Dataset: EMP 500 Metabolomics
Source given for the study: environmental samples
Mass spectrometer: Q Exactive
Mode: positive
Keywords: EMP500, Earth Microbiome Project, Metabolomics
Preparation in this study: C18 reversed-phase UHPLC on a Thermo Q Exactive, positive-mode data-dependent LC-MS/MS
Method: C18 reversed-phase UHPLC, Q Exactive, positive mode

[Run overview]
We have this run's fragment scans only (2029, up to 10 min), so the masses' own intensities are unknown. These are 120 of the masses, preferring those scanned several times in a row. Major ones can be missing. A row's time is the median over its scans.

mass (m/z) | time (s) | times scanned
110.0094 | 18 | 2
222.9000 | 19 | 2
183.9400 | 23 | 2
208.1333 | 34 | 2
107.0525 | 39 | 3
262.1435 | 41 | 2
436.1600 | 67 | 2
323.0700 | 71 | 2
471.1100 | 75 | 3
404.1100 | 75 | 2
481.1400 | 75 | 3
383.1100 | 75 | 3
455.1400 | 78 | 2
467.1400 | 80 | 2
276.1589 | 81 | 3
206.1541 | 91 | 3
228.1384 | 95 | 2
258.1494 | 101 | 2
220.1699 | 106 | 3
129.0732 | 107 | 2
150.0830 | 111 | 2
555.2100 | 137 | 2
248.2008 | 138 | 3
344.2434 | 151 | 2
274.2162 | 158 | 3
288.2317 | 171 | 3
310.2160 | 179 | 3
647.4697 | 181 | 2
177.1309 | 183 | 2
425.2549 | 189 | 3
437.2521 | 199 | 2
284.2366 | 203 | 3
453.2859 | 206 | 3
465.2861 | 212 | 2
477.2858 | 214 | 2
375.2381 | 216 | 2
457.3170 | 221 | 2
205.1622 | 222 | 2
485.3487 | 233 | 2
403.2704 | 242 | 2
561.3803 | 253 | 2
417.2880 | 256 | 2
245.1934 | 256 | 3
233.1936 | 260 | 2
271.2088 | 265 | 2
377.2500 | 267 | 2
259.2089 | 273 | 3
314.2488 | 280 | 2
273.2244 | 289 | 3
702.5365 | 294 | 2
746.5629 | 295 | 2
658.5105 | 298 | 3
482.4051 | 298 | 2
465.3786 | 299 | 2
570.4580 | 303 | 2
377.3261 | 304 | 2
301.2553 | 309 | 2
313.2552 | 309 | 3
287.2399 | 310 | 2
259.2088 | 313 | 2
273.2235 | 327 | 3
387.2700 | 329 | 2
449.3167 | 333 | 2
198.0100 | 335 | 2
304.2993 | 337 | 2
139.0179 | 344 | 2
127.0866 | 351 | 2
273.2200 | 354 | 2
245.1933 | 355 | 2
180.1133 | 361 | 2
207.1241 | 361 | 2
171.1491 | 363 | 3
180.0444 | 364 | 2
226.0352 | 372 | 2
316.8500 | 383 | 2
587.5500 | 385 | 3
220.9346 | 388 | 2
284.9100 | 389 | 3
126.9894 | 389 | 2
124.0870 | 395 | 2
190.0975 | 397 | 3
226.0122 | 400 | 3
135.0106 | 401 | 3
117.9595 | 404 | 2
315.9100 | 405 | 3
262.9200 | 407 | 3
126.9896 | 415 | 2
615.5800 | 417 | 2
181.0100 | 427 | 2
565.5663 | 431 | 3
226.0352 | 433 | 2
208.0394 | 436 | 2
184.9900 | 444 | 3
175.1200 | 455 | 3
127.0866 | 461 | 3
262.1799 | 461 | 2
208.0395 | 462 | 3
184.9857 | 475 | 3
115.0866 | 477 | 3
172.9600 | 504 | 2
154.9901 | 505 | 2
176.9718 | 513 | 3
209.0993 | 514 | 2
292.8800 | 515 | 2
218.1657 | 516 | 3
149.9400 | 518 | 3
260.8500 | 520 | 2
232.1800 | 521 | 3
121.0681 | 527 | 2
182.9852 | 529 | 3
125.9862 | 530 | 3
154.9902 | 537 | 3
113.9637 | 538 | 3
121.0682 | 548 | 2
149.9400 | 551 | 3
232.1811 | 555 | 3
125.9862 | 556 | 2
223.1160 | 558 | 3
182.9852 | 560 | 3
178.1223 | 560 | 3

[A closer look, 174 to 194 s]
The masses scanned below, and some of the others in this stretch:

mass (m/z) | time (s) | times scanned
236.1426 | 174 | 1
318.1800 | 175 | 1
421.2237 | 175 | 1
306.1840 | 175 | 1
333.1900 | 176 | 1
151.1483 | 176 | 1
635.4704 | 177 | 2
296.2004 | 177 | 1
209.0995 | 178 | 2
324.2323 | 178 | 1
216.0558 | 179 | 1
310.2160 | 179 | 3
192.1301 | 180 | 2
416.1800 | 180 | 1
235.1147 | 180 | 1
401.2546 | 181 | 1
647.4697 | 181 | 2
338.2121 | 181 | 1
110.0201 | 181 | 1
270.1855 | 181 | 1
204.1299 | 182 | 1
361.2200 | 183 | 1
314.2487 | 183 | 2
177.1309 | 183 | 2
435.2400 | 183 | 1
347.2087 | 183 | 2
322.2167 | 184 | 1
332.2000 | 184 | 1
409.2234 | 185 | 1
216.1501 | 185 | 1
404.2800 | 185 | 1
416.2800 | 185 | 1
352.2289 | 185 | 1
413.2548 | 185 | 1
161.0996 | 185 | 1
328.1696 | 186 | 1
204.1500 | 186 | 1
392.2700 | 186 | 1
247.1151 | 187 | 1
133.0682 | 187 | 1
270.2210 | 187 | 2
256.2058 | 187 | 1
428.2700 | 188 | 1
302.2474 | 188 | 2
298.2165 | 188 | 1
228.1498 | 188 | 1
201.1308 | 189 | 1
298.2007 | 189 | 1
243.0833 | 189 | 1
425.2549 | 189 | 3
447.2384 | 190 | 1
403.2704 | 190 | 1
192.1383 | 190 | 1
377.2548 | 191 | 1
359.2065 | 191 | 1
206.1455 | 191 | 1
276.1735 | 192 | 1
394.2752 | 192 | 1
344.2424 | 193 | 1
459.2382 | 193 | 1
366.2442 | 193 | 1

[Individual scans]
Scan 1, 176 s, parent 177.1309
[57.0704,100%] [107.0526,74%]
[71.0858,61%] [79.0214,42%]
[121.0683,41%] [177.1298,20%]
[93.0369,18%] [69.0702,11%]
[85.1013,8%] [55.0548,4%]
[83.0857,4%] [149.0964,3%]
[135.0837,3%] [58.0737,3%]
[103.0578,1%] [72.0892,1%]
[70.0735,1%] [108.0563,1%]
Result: Likely formula C9H20OS ([M+H]+, ion C9H21OS+).
Fragment ions:
  m/z 177.1298 C9H21OS+ precursor
  m/z 121.0683 C5H13OS+
  m/z 107.0526 C4H11OS+
  m/z 93.0369 C3H9OS+
  m/z 85.1013 C6H13+
  m/z 79.0214 C2H7OS+
  m/z 71.0858 C5H11+
  m/z 69.0702 C5H9+
  m/z 57.0704 C4H9+
  m/z 55.0548 C4H7+
Chance of each structure for C9H20OS [M+H]+:
  23% 1-hydroxysulfanylnonane, CCCCCCCCCSO
  77% other

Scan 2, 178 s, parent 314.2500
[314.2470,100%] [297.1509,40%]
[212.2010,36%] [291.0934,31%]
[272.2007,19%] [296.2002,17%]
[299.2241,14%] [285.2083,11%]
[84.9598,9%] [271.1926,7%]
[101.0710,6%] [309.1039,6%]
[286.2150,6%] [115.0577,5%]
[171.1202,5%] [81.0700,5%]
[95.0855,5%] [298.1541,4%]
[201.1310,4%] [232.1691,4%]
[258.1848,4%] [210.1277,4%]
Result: Tentative composition C21H32NO+. This scan alone may not settle the call.

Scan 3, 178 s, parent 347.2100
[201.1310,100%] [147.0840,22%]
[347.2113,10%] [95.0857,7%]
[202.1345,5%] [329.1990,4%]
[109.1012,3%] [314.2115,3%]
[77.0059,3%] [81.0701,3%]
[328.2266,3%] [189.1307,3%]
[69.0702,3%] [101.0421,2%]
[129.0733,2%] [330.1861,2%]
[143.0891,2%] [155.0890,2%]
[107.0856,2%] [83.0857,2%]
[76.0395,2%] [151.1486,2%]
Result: Tentative formulas, best first: C15H31N4O3S+ 0.72. If right, neutral C15H30N4O3S, [M+H]+. Assuming C15H31N4O3S+: fragments: 329.1990 C15H29N4O2S+, 201.1310 C11H21OS+, 147.0840 C7H15OS+, 95.0857 C7H11+.

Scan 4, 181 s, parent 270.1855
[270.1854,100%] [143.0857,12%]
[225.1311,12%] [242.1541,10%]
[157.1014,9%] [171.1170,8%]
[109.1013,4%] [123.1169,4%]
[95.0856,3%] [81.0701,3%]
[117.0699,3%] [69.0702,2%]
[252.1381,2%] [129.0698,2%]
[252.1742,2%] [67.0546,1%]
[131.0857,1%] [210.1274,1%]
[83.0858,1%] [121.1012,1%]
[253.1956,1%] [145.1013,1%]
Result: The ion is C18H24NO+.
Fragment ions:
  m/z 270.1854 C18H24NO+ precursor
  m/z 252.1742 C18H22N+
  m/z 242.1541 C16H20NO+
  m/z 210.1274 C15H16N+
  m/z 171.1170 C13H15+
  m/z 157.1014 C12H13+
  m/z 145.1013 C11H13+
  m/z 143.0857 C11H11+
  m/z 131.0857 C10H11+
  m/z 129.0698 C10H9+
  m/z 123.1169 C9H15+
  m/z 121.1012 C9H13+
  m/z 117.0699 C9H9+
  m/z 109.1013 C8H13+
  m/z 95.0856 C7H11+
  m/z 83.0858 C6H11+
  m/z 81.0701 C6H9+
  m/z 69.0702 C5H9+
  m/z 67.0546 C5H7+

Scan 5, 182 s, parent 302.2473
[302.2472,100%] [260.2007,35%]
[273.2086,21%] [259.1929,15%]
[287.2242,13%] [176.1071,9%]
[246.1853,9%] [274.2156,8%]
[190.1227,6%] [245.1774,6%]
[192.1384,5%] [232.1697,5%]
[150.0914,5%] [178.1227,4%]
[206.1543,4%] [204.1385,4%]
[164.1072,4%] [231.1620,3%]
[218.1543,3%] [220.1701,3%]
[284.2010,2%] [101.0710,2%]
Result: Likely formula C20H31NO ([M+H]+, ion C20H32NO+).
Fragment ions:
  m/z 302.2472 C20H32NO+ precursor
  m/z 287.2242 C19H29NO+•
  m/z 274.2156 C18H28NO+
  m/z 273.2086 C18H27NO+•
  m/z 260.2007 C17H26NO+
  m/z 259.1929 C17H25NO+•
  m/z 246.1853 C16H24NO+
  m/z 245.1774 C16H23NO+•
  m/z 232.1697 C15H22NO+
  m/z 220.1701 C14H22NO+
  m/z 218.1543 C14H20NO+
  m/z 206.1543 C13H20NO+
  m/z 204.1385 C13H18NO+
  m/z 192.1384 C12H18NO+
  m/z 190.1227 C12H16NO+
  m/z 178.1227 C11H16NO+
  m/z 176.1071 C11H14NO+
  m/z 164.1072 C10H14NO+
  m/z 150.0914 C9H12NO+

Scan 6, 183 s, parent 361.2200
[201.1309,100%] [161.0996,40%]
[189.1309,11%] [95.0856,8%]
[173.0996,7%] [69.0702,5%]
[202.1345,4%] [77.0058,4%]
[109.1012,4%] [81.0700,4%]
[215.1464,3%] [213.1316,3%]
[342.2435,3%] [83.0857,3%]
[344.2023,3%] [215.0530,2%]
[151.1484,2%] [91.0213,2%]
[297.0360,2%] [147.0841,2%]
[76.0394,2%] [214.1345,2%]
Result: Tentative formulas, best first: C22H33O2S+ 0.56. Assuming C22H33O2S+: fragment formulas: 201.1309 C11H21OS+, 189.1309 C10H21OS+, 173.0996 C9H17OS+, 161.0996 C8H17OS+, 109.1012 C8H13+, 95.0856 C7H11+, 77.0058 C2H5OS+, 69.0702 C5H9+.

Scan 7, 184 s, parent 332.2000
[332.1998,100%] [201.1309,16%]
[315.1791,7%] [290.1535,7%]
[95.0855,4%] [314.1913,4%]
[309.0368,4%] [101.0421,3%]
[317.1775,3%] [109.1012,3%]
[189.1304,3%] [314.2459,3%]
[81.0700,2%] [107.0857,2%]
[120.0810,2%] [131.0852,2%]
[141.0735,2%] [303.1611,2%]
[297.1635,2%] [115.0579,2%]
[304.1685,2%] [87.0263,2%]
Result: Tentative composition C23H26NO+. This scan alone may not settle the call.
Fragment ions:
  m/z 332.1998 C23H26NO+ precursor
  m/z 317.1775 C22H23NO+•
  m/z 314.1913 C23H24N+
  m/z 304.1685 C21H22NO+
  m/z 303.1611 C21H21NO+•
  m/z 297.1635 C23H21+
  m/z 290.1535 C20H20NO+
  m/z 131.0852 C10H11+
  m/z 120.0810 C8H10N+
  m/z 109.1012 C8H13+
  m/z 107.0857 C8H11+
  m/z 95.0855 C7H11+
  m/z 81.0700 C6H9+

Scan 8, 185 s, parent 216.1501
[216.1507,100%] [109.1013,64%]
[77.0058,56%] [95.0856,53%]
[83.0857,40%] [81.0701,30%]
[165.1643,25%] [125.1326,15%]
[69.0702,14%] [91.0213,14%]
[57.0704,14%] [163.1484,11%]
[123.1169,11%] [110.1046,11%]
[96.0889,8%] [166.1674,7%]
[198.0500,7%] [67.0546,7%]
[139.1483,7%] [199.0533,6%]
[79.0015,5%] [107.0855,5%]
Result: Likely formula C12H22OS ([M+H]+, ion C12H23OS+). What was isolated is the M+1 isotope of that ion.

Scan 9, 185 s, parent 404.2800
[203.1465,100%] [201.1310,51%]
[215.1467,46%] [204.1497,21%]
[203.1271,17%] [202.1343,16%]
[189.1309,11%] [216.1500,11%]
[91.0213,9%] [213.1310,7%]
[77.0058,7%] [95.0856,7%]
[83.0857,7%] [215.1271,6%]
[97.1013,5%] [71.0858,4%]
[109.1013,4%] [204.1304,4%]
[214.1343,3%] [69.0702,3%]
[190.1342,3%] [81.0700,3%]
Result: Tentative composition C24H38NO4+. Another ion of the same compound would help confirm this. Much of the strong signal is not assigned to this ion.

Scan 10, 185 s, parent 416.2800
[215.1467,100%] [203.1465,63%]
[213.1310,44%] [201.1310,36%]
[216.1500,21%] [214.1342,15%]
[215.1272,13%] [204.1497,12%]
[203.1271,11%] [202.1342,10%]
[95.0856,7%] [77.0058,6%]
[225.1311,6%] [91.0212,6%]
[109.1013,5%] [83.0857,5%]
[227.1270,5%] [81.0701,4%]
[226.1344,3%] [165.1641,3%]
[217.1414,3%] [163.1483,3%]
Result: The ion is C25H38NO4+. Much of the strong signal is not assigned to this ion.

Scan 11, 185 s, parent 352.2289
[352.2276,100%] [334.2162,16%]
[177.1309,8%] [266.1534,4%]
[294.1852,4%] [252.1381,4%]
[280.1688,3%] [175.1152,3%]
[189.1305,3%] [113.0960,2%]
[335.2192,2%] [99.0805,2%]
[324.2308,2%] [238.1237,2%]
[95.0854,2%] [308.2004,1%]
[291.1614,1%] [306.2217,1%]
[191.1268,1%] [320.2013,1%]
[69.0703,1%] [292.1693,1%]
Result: Tentative composition C23H30NO2+.
Fragment ions:
  m/z 352.2276 C23H30NO2+ precursor
  m/z 334.2162 C23H28NO+
  m/z 324.2308 C22H30NO+
  m/z 320.2013 C22H26NO+
  m/z 308.2004 C21H26NO+
  m/z 306.2217 C22H28N+
  m/z 294.1852 C20H24NO+
  m/z 292.1693 C20H22NO+
  m/z 280.1688 C19H22NO+
  m/z 266.1534 C18H20NO+
  m/z 252.1381 C17H18NO+
  m/z 238.1237 C16H16NO+
  m/z 113.0960 C7H13O+
  m/z 99.0805 C6H11O+
  m/z 95.0854 C7H11+
  m/z 69.0703 C5H9+

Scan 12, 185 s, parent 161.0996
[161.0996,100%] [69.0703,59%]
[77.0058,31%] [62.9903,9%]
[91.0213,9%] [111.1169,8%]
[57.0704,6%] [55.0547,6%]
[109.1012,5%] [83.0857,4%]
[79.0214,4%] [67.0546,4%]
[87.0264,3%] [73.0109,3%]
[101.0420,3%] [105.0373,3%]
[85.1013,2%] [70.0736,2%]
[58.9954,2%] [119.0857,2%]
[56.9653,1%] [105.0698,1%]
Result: Likely formula C8H16OS ([M+H]+, ion C8H17OS+).
Fragment ions:
  m/z 161.0996 C8H17OS+ precursor
  m/z 111.1169 C8H15+
  m/z 109.1012 C8H13+
  m/z 105.0373 C4H9OS+
  m/z 101.0420 C5H9S+
  m/z 91.0213 C3H7OS+
  m/z 87.0264 C4H7S+
  m/z 83.0857 C6H11+
  m/z 79.0214 C2H7OS+
  m/z 77.0058 C2H5OS+
  m/z 73.0109 C3H5S+
  m/z 69.0703 C5H9+
  m/z 67.0546 C5H7+
  m/z 62.9903 CH3OS+
  m/z 57.0704 C4H9+
  m/z 55.0547 C4H7+
Chance of each structure for C8H16OS [M+H]+:
  22% 1-sulfinyloctane, CCCCCCCC=S=O
  4% 3-butyl-1-oxido-2,3,4,5-tetrahydrothiophen-1-ium, CCCCC1CC[S+]([O-])C1
  4% 2,4,6-trimethylthiane 1-oxide, CC1CC(C)S(=O)C(C)C1
  70% other

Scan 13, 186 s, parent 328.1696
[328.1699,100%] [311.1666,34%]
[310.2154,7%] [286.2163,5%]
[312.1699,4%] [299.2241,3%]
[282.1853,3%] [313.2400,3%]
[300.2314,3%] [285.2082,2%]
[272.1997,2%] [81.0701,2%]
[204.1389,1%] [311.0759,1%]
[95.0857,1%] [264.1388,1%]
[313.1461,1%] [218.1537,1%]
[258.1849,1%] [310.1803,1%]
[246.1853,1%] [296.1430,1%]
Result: Tentative formulas, best first: C23H22NO+ 0.15.

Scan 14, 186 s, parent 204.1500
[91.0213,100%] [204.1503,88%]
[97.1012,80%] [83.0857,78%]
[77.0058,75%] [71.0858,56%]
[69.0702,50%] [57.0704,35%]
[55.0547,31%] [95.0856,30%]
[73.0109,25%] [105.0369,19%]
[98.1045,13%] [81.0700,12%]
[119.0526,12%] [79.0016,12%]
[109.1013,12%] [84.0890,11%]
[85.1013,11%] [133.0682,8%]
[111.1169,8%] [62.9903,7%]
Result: The ion is C11H23OS+. What was isolated is the M+1 isotope of that ion.

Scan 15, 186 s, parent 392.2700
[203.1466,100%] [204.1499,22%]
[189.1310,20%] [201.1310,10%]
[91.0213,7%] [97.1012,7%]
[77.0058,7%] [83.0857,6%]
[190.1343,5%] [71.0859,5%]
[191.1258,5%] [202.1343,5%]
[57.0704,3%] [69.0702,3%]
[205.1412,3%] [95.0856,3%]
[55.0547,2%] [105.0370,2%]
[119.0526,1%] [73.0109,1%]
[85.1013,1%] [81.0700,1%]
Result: By mass alone: 97.1012 C7H13+, 83.0857 C6H11+, 71.0859 C5H11+.

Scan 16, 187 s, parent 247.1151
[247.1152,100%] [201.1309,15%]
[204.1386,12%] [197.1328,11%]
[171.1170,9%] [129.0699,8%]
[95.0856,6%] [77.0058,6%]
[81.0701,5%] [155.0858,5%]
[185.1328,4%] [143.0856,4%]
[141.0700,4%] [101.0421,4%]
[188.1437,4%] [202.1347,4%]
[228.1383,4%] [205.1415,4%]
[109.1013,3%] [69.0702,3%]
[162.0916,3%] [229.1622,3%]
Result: By mass alone: 171.1170 C13H15+, 155.0858 C12H11+, 143.0856 C11H11+, 141.0700 C11H9+, 129.0699 C10H9+, 109.1013 C8H13+, 95.0856 C7H11+, 81.0701 C6H9+, 69.0702 C5H9+.

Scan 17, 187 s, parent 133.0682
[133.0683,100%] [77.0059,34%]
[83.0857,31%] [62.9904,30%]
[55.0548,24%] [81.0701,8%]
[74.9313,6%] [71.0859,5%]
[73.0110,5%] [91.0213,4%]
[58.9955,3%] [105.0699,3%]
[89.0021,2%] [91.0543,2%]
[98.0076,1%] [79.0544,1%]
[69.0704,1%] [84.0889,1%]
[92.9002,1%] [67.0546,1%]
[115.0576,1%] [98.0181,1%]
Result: Likely formula C6H12OS ([M+H]+, ion C6H13OS+).
Fragment ions:
  m/z 133.0683 C6H13OS+ precursor
  m/z 91.0213 C3H7OS+
  m/z 83.0857 C6H11+
  m/z 81.0701 C6H9+
  m/z 79.0544 C6H7+
  m/z 77.0059 C2H5OS+
  m/z 73.0110 C3H5S+
  m/z 71.0859 C5H11+
  m/z 62.9904 CH3OS+
  m/z 58.9955 C2H3S+
  m/z 55.0548 C4H7+
Chance of each structure for C6H12OS [M+H]+:
  37% 1-sulfinylhexane, CCCCCC=S=O
  14% 3-methyl-1-sulfinylpentane, CCC(C)CC=S=O
  49% other

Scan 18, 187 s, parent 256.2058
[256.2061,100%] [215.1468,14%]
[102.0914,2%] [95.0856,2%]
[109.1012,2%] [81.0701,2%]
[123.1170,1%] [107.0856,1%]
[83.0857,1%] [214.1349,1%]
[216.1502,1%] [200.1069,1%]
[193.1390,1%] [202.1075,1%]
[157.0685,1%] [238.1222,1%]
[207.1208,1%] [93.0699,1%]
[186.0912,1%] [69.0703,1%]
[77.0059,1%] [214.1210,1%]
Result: By mass alone: 123.1170 C9H15+, 109.1012 C8H13+, 107.0856 C8H11+, 95.0856 C7H11+, 93.0699 C7H9+, 83.0857 C6H11+, 81.0701 C6H9+, 69.0703 C5H9+.

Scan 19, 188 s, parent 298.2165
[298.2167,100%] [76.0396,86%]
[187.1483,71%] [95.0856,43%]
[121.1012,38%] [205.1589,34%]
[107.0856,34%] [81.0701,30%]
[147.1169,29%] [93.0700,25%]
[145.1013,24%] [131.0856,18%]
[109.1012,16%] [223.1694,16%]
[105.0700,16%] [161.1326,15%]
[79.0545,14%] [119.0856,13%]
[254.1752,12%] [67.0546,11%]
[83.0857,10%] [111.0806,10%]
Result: By mass alone: 161.1326 C12H17+, 147.1169 C11H15+, 145.1013 C11H13+, 131.0856 C10H11+, 121.1012 C9H13+, 119.0856 C9H11+, 109.1012 C8H13+, 107.0856 C8H11+, 105.0700 C8H9+, 95.0856 C7H11+, 93.0700 C7H9+, 83.0857 C6H11+, 81.0701 C6H9+, 79.0545 C6H7+, 76.0396 C2H6NO2+, 67.0546 C5H7+.

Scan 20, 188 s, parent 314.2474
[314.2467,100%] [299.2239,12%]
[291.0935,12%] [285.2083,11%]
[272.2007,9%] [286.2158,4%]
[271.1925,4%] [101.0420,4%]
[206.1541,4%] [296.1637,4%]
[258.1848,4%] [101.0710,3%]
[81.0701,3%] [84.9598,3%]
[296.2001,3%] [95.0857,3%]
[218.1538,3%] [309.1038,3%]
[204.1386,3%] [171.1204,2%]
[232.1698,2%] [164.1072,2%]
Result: Tentative composition C21H32NO+.
Fragment ions:
  m/z 314.2467 C21H32NO+ precursor
  m/z 299.2239 C20H29NO+•
  m/z 286.2158 C19H28NO+
  m/z 285.2083 C19H27NO+•
  m/z 272.2007 C18H26NO+
  m/z 271.1925 C18H25NO+•
  m/z 258.1848 C17H24NO+
  m/z 232.1698 C15H22NO+
  m/z 218.1538 C14H20NO+
  m/z 206.1541 C13H20NO+
  m/z 204.1386 C13H18NO+
  m/z 164.1072 C10H14NO+
  m/z 95.0857 C7H11+
  m/z 81.0701 C6H9+
Chance of each structure for C21H31NO [M+H]+:
  13% 2-methyl-2-(4-methylpent-3-enyl)-7-pentylchromen-5-amine, CCCCCc1cc(N)c2c(c1)OC(C)(CCC=C(C)C)C=C2
  87% other

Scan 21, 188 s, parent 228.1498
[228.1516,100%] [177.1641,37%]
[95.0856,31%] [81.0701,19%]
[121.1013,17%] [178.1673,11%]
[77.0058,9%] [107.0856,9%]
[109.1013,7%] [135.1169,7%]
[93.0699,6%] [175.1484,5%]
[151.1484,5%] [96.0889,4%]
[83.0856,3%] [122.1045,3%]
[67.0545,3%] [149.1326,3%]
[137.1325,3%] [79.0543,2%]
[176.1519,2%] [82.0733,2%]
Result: Likely formula C13H22OS ([M+H]+, ion C13H23OS+). What was isolated is the M+1 isotope of that ion.

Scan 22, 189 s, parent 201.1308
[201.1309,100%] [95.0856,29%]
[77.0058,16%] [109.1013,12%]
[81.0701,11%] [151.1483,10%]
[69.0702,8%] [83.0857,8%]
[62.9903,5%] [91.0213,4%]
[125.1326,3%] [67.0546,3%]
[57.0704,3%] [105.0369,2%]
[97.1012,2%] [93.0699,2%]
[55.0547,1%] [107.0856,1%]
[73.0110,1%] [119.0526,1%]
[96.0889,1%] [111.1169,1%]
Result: The ion is C11H21OS+.
Fragment ions:
  m/z 201.1309 C11H21OS+ precursor
  m/z 151.1483 C11H19+
  m/z 125.1326 C9H17+
  m/z 119.0526 C5H11OS+
  m/z 109.1013 C8H13+
  m/z 107.0856 C8H11+
  m/z 105.0369 C4H9OS+
  m/z 97.1012 C7H13+
  m/z 95.0856 C7H11+
  m/z 93.0699 C7H9+
  m/z 91.0213 C3H7OS+
  m/z 83.0857 C6H11+
  m/z 81.0701 C6H9+
  m/z 77.0058 C2H5OS+
  m/z 73.0110 C3H5S+
  m/z 69.0702 C5H9+
  m/z 67.0546 C5H7+
  m/z 62.9903 CH3OS+
  m/z 57.0704 C4H9+
  m/z 55.0547 C4H7+

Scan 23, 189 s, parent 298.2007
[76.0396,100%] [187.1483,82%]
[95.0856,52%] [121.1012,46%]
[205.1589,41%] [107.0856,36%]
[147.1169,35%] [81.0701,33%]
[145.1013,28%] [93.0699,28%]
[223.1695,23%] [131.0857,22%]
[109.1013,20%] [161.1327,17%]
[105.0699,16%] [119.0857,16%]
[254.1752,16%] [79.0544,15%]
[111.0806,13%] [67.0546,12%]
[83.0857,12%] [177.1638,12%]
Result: A weak lead: FA 14:2;O amide of glycine, C16H27NO4, [M+H]+.
Fragment ions:
  m/z 254.1752 C14H24NO3+
  m/z 223.1695 C14H23O2+
  m/z 205.1589 C14H21O+
  m/z 187.1483 C14H19+
  m/z 177.1638 C13H21+
  m/z 161.1327 C12H17+
  m/z 147.1169 C11H15+
  m/z 145.1013 C11H13+
  m/z 131.0857 C10H11+
  m/z 121.1012 C9H13+
  m/z 119.0857 C9H11+
  m/z 111.0806 C7H11O+
  m/z 109.1013 C8H13+
  m/z 107.0856 C8H11+
  m/z 105.0699 C8H9+
  m/z 95.0856 C7H11+
  m/z 93.0699 C7H9+
  m/z 83.0857 C6H11+
  m/z 81.0701 C6H9+
  m/z 79.0544 C6H7+
  m/z 76.0396 C2H6NO2+
  m/z 67.0546 C5H7+

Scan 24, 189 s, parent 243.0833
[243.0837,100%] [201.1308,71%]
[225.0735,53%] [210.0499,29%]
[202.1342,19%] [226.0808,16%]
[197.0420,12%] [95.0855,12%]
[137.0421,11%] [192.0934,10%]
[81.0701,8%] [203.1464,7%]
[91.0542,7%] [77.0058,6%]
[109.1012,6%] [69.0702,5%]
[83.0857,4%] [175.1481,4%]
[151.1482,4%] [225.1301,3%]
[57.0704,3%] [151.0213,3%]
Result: Tentative composition C15H15OS+. This scan alone may not settle the call.
Fragment ions:
  m/z 243.0837 C15H15OS+ precursor
  m/z 226.0808 C15H14S+•
  m/z 225.0735 C15H13S+
  m/z 210.0499 C14H10S+•
  m/z 197.0420 C13H9S+
  m/z 192.0934 C15H12+•
  m/z 151.0213 C8H7OS+
  m/z 137.0421 C8H9S+
  m/z 95.0855 C7H11+
  m/z 91.0542 C7H7+
  m/z 81.0701 C6H9+
  m/z 77.0058 C2H5OS+
  m/z 69.0702 C5H9+
  m/z 57.0704 C4H9+

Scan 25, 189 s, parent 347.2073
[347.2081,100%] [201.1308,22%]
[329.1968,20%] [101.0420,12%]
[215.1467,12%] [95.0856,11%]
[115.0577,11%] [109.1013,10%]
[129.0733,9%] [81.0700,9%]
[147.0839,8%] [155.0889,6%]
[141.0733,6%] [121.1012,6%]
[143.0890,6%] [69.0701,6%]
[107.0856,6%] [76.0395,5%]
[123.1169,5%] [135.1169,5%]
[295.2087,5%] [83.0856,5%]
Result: Level 4: C18H35O2S2+.
Fragment ions:
  m/z 347.2081 C18H35O2S2+ precursor
  m/z 329.1968 C18H33OS2+
  m/z 295.2087 C18H31OS+
  m/z 215.1467 C12H23OS+
  m/z 201.1308 C11H21OS+
  m/z 155.0889 C9H15S+
  m/z 147.0839 C7H15OS+
  m/z 143.0890 C8H15S+
  m/z 141.0733 C8H13S+
  m/z 135.1169 C10H15+
  m/z 129.0733 C7H13S+
  m/z 123.1169 C9H15+
  m/z 121.1012 C9H13+
  m/z 115.0577 C6H11S+
  m/z 109.1013 C8H13+
  m/z 107.0856 C8H11+
  m/z 101.0420 C5H9S+
  m/z 95.0856 C7H11+
  m/z 83.0856 C6H11+
  m/z 81.0700 C6H9+
  m/z 69.0701 C5H9+

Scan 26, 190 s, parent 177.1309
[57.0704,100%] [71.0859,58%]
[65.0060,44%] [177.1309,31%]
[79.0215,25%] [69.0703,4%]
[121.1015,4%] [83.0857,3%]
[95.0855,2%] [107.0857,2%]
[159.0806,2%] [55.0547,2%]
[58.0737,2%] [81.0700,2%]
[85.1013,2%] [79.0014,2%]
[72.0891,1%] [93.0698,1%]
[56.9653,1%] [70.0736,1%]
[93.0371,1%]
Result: Likely formula C9H20OS ([M+H]+, ion C9H21OS+).
Fragment ions:
  m/z 177.1309 C9H21OS+ precursor
  m/z 79.0215 C2H7OS+
  m/z 71.0859 C5H11+
  m/z 69.0703 C5H9+
  m/z 65.0060 CH5OS+
  m/z 57.0704 C4H9+

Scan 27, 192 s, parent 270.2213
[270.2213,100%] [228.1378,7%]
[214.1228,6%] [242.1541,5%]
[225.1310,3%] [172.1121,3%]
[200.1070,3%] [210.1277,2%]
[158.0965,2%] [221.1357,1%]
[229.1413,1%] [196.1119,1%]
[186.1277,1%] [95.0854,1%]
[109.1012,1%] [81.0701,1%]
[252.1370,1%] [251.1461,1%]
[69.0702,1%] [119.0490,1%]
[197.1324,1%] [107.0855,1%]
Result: The ion is C19H28N+. This scan alone may not settle the call.

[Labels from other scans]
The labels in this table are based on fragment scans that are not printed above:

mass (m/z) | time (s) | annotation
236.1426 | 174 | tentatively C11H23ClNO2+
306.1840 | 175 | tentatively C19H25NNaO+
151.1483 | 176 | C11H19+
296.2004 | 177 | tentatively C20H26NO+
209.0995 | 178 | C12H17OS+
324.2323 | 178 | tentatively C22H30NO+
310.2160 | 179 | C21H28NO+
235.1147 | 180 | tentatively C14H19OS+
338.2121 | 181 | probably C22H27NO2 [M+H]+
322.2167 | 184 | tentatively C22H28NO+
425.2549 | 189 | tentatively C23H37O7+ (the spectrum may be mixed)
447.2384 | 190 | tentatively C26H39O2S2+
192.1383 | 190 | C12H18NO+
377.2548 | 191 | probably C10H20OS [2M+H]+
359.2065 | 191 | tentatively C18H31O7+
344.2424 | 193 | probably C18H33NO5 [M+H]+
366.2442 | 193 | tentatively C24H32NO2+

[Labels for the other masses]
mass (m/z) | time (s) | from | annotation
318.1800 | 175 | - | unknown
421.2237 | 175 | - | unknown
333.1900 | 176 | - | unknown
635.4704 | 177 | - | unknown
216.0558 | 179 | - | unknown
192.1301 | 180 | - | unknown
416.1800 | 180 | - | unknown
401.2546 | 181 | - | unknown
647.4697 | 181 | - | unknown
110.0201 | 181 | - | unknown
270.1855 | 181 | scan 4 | C18H24NO+
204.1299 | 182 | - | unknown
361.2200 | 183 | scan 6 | unknown
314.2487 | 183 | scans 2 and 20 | tentatively C21H32NO+
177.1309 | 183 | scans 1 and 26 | probably C9H20OS [M+H]+
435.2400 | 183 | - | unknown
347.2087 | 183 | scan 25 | C18H35O2S2+
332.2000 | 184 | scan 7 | tentatively C23H26NO+
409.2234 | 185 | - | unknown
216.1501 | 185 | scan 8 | perhaps an isotope peak of C12H23OS+
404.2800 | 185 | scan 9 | tentatively C24H38NO4+ (the spectrum may be mixed)
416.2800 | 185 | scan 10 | probably C25H38NO4+ (the spectrum may be mixed)
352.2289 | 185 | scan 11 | tentatively C23H30NO2+
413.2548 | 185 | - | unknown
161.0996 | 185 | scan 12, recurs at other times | probably C8H16OS [M+H]+ (perhaps background, or a peak's tail)
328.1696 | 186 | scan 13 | unknown
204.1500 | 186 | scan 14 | perhaps an isotope peak of C11H23OS+
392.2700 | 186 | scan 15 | unknown
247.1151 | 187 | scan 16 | unknown
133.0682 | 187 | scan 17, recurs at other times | probably C6H12OS [M+H]+ (perhaps background, or a peak's tail)
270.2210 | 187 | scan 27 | probably C19H28N+
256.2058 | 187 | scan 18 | unknown
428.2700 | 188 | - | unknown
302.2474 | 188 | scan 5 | probably C20H31NO [M+H]+
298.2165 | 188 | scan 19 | unknown
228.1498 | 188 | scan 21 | perhaps an isotope peak of C13H23OS+
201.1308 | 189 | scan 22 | C11H21OS+
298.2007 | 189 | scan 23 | tentatively FA 14:2;O amide of glycine, C16H27NO4 [M+H]+
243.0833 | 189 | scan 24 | tentatively C15H15OS+
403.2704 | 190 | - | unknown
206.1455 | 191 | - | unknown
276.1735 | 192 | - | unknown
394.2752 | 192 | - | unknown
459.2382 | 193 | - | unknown